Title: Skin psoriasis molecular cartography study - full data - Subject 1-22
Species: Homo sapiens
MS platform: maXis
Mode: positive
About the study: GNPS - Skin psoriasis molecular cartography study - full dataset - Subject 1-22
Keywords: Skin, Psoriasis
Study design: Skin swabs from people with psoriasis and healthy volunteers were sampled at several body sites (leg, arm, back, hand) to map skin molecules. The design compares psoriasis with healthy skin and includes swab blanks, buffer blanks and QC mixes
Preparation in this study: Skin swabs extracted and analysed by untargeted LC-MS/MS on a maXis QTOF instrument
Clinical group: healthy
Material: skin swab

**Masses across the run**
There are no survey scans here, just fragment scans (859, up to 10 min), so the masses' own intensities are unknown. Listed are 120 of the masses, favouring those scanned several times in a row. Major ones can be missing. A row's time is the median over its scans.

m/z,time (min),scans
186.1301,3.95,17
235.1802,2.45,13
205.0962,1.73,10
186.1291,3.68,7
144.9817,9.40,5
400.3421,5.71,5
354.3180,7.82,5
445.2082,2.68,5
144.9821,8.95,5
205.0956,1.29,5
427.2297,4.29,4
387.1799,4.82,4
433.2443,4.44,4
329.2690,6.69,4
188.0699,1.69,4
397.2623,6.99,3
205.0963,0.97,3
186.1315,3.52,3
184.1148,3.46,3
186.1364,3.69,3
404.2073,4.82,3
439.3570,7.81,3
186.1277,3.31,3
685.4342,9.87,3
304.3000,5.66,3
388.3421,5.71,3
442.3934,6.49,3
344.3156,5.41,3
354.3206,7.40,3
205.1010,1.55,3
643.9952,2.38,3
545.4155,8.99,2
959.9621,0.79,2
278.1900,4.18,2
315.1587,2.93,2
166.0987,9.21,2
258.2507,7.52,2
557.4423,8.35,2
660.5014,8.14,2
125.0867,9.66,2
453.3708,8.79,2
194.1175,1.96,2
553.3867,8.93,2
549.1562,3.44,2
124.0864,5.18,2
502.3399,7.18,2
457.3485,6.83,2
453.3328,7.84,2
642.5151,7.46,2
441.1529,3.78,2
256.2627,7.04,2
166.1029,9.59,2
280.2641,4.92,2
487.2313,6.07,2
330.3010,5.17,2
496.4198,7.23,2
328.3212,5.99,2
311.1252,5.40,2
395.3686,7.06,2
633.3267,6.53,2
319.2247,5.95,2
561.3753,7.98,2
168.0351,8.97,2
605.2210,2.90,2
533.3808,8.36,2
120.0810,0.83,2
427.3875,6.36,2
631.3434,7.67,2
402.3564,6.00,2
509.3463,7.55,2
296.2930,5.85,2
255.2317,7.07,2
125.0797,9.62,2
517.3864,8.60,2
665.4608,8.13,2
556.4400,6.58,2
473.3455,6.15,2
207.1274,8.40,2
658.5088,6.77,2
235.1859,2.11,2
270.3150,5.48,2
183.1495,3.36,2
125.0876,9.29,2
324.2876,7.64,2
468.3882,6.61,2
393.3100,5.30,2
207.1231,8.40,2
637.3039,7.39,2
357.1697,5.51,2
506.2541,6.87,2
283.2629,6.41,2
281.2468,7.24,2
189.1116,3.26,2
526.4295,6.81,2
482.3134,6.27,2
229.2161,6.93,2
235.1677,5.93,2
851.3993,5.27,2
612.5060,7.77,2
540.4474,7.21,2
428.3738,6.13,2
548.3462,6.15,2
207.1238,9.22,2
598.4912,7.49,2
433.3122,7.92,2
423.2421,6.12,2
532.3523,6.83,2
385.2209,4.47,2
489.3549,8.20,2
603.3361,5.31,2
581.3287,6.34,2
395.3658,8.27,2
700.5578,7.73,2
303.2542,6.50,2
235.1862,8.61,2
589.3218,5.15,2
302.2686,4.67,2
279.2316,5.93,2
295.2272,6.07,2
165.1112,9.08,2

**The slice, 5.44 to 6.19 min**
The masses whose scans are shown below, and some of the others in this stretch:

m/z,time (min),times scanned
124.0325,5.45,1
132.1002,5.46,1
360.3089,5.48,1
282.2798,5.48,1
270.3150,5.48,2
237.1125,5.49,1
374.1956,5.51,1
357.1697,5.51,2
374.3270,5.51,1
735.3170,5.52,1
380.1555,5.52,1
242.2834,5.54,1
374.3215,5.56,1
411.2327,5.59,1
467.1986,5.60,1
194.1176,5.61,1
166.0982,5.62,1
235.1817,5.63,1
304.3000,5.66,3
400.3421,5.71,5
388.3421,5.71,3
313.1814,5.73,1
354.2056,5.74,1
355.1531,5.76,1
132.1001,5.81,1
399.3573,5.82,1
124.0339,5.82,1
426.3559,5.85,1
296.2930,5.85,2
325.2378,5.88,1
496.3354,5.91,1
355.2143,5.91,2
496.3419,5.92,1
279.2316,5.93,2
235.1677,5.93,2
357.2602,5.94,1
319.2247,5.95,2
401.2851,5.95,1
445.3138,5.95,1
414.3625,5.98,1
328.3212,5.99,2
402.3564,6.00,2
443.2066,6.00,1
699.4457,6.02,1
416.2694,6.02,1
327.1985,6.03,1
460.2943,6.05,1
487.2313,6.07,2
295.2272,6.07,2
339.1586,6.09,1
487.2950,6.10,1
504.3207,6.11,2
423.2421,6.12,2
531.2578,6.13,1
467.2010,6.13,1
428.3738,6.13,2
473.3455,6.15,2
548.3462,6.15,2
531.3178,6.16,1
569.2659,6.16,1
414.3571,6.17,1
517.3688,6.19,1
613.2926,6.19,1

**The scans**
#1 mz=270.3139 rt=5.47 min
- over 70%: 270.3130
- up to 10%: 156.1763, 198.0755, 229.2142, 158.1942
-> Ion formula probably C18H40N+. This scan alone may not settle the call.

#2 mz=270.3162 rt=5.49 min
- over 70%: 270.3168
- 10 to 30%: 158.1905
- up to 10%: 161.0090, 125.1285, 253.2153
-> The ion is C18H40N+. Confidence 0.96.
Peaks:
158.1905: C10H24N+ loss of C8H16
270.3168: C18H40N+ (precursor)

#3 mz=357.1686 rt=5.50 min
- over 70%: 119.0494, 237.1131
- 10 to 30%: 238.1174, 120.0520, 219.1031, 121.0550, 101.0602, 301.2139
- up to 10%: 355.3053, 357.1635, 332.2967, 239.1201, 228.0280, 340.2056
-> Ion formula probably C21H25O5+. This scan alone may not settle the call. Confidence 0.72.
Peaks:
101.0602: C5H9O2+
119.0494: C8H7O+
237.1131: C13H17O4+ loss of C8H8O

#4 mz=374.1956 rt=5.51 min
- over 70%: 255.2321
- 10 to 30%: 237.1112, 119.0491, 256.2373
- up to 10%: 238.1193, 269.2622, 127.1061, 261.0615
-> Ion formula probably C21H28NO5+. This scan alone may not settle the call.

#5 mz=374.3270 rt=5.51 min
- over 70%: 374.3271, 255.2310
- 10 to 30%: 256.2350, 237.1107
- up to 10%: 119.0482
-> [M]+ of C21H44NO4; a weak lead is bis(2-hydroxyethyl)-methyl-(2-tetradecanoyloxyethyl)azanium, CCCCCCCCCCCCCC(=O)OCC[N+](C)(CCO)CCO or something close to it. Confidence 0.57.
Peaks:
119.0482: C8H7O+
255.2310: C16H31O2+ loss of C5H13NO2
374.3271: C21H44NO4+ (precursor)

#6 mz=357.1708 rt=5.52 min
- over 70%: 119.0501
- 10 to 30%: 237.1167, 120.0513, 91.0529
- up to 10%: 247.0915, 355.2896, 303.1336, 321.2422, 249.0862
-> Ion formula probably C21H25O5+. This scan alone may not settle the call. Confidence 0.72.
Peaks:
91.0529: C7H7+
119.0501: C8H7O+

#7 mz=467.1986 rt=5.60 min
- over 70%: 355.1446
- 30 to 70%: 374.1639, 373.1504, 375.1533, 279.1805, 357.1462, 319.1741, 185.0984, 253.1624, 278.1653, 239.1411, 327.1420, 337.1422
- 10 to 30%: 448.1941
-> Tentatively Clobetasol propionate, CCC(=O)OC1(C(=O)CCl)C(C)CC2C3CCC4=CC(=O)C=CC4(C)C3(F)C(O)CC21C (C25H32ClFO5, [M+H]+). Confidence 0.58.
Peaks:
185.0984: C10H14FO2+
337.1422: C18H22FO5+ loss of C7H11Cl
357.1462: C18H26ClO5+ loss of C7H7F
Chance of each structure for C25H32ClFO5 [M+H]+:
Clobetasol propionate, CCC(=O)OC1(C(=O)CCl)C(C)CC2C3CCC4=CC(=O)C=CC4(C)C3(F)C(O)CC21C: 64%
CCC(=O)OC1(C(=O)CCl)C(C)CC2C3CCC4=CC(O)=CC(=O)C4(C)C3(F)CCC21C: 4%
CCC(=O)OC1(C(=O)CCl)C(C)CC2C3C(F)CC4=CC(=O)C=CC4(C)C3C(O)CC21C: 4%
not listed: 28%

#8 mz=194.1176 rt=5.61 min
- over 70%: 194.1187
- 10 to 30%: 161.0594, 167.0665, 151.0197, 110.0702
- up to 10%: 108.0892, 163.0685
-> Ion formula probably C11H16NO2+.

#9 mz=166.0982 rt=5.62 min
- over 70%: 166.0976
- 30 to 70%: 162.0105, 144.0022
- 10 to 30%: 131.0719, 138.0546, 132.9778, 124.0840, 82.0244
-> Ion formula probably C8H12N3O+. This scan alone may not settle the call.

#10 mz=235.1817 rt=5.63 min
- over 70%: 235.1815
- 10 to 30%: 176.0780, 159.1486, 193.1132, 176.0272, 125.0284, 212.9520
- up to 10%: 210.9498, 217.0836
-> Ion formula probably C14H23N2O+. This scan alone may not settle the call.

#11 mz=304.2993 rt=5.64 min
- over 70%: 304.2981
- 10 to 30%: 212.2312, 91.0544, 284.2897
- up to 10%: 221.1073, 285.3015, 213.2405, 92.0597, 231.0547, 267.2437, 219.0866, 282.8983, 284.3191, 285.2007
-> Ion formula probably C21H38N+.

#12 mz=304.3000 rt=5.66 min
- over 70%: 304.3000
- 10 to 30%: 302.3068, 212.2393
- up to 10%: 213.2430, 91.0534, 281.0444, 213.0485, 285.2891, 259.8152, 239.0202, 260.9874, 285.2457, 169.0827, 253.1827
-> The ion is C21H38N+.

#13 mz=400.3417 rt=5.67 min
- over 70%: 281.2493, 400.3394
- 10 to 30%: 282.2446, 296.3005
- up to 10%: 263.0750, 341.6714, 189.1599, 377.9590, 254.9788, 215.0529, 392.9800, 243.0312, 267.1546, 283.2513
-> The ion is C23H46NO4+. This scan alone may not settle the call. Confidence 0.93.
Peaks:
281.2493: C18H33O2+ loss of C5H13NO2
282.2446: C17H32NO2+ loss of C6H14O2
400.3394: C23H46NO4+ (precursor)

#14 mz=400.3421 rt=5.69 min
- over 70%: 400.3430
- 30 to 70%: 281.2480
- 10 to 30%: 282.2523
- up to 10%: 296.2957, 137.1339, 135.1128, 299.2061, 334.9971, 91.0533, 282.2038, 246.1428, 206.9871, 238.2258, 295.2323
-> Ion formula probably C23H46NO4+. This scan alone may not settle the call. Confidence 0.88.
Peaks:
91.0533: C7H7+
281.2480: C18H33O2+ loss of C5H13NO2
296.2957: C19H38NO+ loss of C4H8O3
400.3430: C23H46NO4+ (precursor)

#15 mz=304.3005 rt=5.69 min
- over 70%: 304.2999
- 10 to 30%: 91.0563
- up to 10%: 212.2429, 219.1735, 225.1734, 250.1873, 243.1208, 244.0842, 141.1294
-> Ion formula probably C21H38N+.

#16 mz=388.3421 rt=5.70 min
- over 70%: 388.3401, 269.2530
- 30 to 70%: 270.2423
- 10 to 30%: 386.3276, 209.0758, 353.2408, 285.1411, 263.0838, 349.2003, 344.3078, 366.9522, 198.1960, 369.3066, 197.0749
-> The ion is C22H46NO4+. This scan alone may not settle the call. Some main peaks are unassigned, so the spectrum may be mixed.

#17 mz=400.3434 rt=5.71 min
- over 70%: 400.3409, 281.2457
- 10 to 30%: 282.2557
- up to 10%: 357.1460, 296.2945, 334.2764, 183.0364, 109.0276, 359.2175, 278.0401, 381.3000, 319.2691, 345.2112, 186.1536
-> Ion formula probably C23H46NO4+. This scan alone may not settle the call. Confidence 0.88.
Peaks:
109.0276: C6H5O2+
281.2457: C18H33O2+ loss of C5H13NO2
296.2945: C19H38NO+ loss of C4H8O3
400.3409: C23H46NO4+ (precursor)

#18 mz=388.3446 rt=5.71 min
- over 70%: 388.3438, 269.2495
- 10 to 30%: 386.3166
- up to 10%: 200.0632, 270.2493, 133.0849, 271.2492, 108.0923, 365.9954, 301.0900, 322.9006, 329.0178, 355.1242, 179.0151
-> The ion is C22H46NO4+. This scan alone may not settle the call.

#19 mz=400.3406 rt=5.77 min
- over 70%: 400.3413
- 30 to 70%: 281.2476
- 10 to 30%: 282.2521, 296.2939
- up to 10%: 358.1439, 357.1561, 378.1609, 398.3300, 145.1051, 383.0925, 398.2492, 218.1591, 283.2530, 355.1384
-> Ion formula probably C23H46NO4+. This scan alone may not settle the call. Confidence 0.88.
Peaks:
281.2476: C18H33O2+ loss of C5H13NO2
296.2939: C19H38NO+ loss of C4H8O3
400.3413: C23H46NO4+ (precursor)

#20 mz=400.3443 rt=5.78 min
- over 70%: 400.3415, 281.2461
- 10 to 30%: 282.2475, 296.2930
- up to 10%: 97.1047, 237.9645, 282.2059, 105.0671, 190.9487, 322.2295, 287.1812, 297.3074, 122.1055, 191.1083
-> Ion formula probably C23H46NO4+. This scan alone may not settle the call. Confidence 0.85.
Peaks:
281.2461: C18H33O2+ loss of C5H13NO2
296.2930: C19H38NO+ loss of C4H8O3
400.3415: C23H46NO4+ (precursor)

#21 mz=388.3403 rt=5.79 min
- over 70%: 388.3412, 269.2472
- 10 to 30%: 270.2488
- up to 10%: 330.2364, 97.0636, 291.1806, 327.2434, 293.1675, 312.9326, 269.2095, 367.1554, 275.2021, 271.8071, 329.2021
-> The ion is C22H46NO4+. This scan alone may not settle the call. Confidence 0.95.
Peaks:
97.0636: C6H9O+
269.2472: C17H33O2+ loss of C5H13NO2
388.3412: C22H46NO4+ (precursor)

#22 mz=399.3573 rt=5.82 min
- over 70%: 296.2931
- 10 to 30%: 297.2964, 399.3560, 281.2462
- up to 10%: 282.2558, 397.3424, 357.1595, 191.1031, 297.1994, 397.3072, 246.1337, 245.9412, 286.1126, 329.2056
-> Likely pendecamaine, CCCCCCCCCCCCCCCC(=O)NCCC[N+](C)(C)CC(=O)[O-] or a close isomer (C23H46N2O3, [M+H]+). This scan alone may not settle the call. Confidence 0.76.
Peaks:
281.2462: C18H33O2+ loss of C5H14N2O
296.2931: C19H38NO+ loss of C4H9NO2
399.3560: C23H47N2O3+ (precursor)

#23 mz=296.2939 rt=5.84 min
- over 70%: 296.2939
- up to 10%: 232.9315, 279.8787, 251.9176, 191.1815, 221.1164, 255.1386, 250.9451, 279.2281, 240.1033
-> Ion formula probably C19H38NO+. This scan alone may not settle the call.

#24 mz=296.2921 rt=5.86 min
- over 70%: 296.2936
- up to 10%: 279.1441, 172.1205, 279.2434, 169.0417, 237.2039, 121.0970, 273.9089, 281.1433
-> Ion formula probably C19H38NO+. This scan alone may not settle the call.

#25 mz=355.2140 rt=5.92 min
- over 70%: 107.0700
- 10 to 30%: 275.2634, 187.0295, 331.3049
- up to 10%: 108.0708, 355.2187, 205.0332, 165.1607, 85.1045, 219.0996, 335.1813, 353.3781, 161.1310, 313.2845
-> Likely formula C16H34O6S ([M+H]+, ion C16H35O6S+). This scan alone may not settle the call. Confidence 0.70.
Peaks:
107.0700: C4H11O3+
355.2187: C16H35O6S+ (precursor)
Chance of each structure for C16H34O6S [M+H]+:
2-(2-dodecoxyethoxy)ethyl hydrogen sulfate, CCCCCCCCCCCCOCCOCCOS(=O)(=O)O: 29%
dodecyl 2-(2-hydroxyethoxy)ethyl sulfate, CCCCCCCCCCCCOS(=O)(=O)OCCOCCO: 9%
not listed: 62%

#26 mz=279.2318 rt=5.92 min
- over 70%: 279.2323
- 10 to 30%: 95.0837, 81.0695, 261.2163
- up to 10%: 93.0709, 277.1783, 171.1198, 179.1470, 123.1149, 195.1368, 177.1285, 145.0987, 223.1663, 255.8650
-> The ion is C18H31O2+.

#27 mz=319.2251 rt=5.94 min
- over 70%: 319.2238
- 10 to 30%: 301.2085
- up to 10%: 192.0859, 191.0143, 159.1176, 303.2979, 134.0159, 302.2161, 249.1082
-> Ion formula probably C18H32NaO3+. This scan alone may not settle the call.

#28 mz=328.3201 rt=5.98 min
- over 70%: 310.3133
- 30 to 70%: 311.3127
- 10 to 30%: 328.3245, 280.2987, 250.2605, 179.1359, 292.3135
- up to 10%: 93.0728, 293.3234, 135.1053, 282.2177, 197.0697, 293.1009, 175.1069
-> The ion is C20H42NO2+.

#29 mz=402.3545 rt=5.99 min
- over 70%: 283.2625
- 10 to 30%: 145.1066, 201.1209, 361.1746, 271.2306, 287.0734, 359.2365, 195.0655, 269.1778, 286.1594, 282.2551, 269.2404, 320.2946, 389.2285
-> The ion is C23H48NO4+. This scan alone may not settle the call.

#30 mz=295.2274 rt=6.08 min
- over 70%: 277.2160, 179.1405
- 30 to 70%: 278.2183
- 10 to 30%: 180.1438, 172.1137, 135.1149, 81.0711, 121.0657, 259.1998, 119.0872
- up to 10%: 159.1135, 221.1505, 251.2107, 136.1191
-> The ion is C18H31O3+. This scan alone may not settle the call. Some main peaks are unassigned, so the spectrum may be mixed.

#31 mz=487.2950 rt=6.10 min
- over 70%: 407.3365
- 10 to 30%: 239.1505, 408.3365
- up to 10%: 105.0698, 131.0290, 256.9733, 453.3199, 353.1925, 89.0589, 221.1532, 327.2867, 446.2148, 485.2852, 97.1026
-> [M+H]+ of C22H46O9S; a weak lead is C12-alkyl-5-ethoxy-sulfate, CCCCCCCCCCCCOCCOCCOCCOCCOCCOS(=O)(=O)O or something close to it. Confidence 0.62. Likely class: Organic sulfuric acids and derivatives. This scan alone may not settle the call.
Peaks:
89.0589: C4H9O2+
105.0698: C8H9+
221.1532: C14H21O2+
239.1505: C10H23O6+
327.2867: C20H39O3+
407.3365: C22H47O6+ loss of SO3

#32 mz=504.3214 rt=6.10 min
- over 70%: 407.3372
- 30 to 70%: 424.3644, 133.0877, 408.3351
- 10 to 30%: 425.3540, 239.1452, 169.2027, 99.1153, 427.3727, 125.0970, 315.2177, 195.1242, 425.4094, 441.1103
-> Elutes with scan 31, and the two masses fit one molecule, C22H46O9S, as [M+H]+ there and [M+NH4]+ here. That would make the ion C22H50NO9S+.

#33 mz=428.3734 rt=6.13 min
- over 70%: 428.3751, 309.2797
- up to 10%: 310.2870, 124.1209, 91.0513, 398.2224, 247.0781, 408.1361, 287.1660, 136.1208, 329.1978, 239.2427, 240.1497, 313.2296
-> The ion is C25H50NO4+. Confidence 0.96.
Peaks:
309.2797: C20H37O2+ loss of C5H13NO2
428.3751: C25H50NO4+ (precursor)

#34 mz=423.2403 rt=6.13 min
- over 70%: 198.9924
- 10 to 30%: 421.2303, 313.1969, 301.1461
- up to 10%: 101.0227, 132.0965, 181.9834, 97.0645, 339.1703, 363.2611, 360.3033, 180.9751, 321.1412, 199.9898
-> Ion formula probably C20H39O7S+. This scan alone may not settle the call.

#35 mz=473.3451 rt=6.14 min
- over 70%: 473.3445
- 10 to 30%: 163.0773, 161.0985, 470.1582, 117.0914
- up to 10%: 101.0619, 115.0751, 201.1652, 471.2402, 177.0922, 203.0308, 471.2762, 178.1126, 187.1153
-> The ion is C24H50NaO7+. Another ion of the same compound would help confirm this.

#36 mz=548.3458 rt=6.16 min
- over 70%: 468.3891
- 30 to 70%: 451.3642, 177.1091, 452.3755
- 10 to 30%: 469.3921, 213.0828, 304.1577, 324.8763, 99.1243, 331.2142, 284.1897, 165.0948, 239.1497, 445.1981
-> Ion formula probably C24H54NO10S+. This scan alone may not settle the call.

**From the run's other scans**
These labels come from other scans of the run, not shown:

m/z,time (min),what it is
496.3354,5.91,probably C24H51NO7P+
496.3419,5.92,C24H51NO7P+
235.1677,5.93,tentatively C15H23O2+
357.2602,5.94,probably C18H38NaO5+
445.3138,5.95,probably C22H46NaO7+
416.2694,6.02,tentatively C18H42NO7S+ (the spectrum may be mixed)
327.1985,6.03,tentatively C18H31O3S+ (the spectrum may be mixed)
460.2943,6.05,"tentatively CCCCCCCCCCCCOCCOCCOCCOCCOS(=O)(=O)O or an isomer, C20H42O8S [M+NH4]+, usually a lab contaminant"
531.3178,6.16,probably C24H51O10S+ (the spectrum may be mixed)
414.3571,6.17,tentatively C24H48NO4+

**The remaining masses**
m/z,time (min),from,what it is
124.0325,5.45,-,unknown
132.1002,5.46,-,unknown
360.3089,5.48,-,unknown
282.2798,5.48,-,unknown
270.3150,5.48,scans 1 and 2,tentatively C18H40N+
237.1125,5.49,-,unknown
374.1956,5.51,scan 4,tentatively C21H28NO5+
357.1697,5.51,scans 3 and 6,tentatively C21H25O5+
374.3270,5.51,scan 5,"tentatively bis(2-hydroxyethyl)-methyl-(2-tetradecanoyloxyethyl)azanium or an isomer, C21H44NO4 [M]+, usually a lab contaminant"
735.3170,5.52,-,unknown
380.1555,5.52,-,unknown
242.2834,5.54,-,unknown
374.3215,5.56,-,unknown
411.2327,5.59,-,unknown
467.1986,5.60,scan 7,"tentatively Clobetasol propionate, C25H32ClFO5 [M+H]+"
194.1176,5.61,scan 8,tentatively C11H16NO2+
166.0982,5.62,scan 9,tentatively C8H12N3O+
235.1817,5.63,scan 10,tentatively C14H23N2O+
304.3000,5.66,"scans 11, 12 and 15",tentatively C21H38N+
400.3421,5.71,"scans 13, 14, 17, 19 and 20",probably C23H46NO4+
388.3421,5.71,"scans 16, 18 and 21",probably C22H46NO4+ (the spectrum may be mixed)
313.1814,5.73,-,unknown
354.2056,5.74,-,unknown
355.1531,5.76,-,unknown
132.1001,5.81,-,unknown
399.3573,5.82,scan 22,"likely pendecamaine or an isomer, C23H46N2O3 [M+H]+, usually a lab contaminant"
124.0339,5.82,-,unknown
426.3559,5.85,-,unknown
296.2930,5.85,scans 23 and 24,tentatively C19H38NO+
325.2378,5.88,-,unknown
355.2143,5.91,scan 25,probably C16H34O6S [M+H]+
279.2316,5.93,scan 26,probably C18H31O2+
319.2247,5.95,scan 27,tentatively C18H32NaO3+
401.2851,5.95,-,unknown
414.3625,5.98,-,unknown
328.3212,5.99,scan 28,probably C20H42NO2+
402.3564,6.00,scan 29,probably C23H48NO4+
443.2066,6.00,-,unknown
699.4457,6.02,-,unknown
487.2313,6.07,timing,"probably [M+2Na-H]+ of the molecule that gives 460.2943 (tentatively CCCCCCCCCCCCOCCOCCOCCOCCOS(=O)(=O)O or an isomer), usually a lab contaminant"
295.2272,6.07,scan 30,probably C18H31O3+ (the spectrum may be mixed)
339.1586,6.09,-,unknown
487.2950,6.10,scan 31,"tentatively C12-alkyl-5-ethoxy-sulfate or an isomer, C22H46O9S [M+H]+, usually a lab contaminant"
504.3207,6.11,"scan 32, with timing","probably [M+NH4]+ of the molecule that gives 487.2950 (tentatively C12-alkyl-5-ethoxy-sulfate or an isomer), usually a lab contaminant"
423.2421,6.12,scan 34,tentatively C20H39O7S+
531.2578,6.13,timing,"probably [M+2Na-H]+ of the molecule that gives 487.2950 (tentatively C12-alkyl-5-ethoxy-sulfate or an isomer), usually a lab contaminant"
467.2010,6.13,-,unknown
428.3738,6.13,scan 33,C25H50NO4+
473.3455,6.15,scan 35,probably C24H50NaO7+
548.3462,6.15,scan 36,tentatively C24H54NO10S+
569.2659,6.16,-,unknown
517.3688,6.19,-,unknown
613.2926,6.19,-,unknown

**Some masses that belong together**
- At 6.05 min, 2 masses probably come from one molecule, tentatively CCCCCCCCCCCCOCCOCCOCCOCCOS(=O)(=O)O or an isomer (C20H42O8S), usually a lab contaminant: 460.2943 [M+NH4]+ and 487.2313 [M+2Na-H]+.
- At 6.10 min, 3 masses probably come from one molecule, tentatively C12-alkyl-5-ethoxy-sulfate or an isomer (C22H46O9S), usually a lab contaminant: 487.2950 [M+H]+, 504.3207 [M+NH4]+ and 531.2578 [M+2Na-H]+.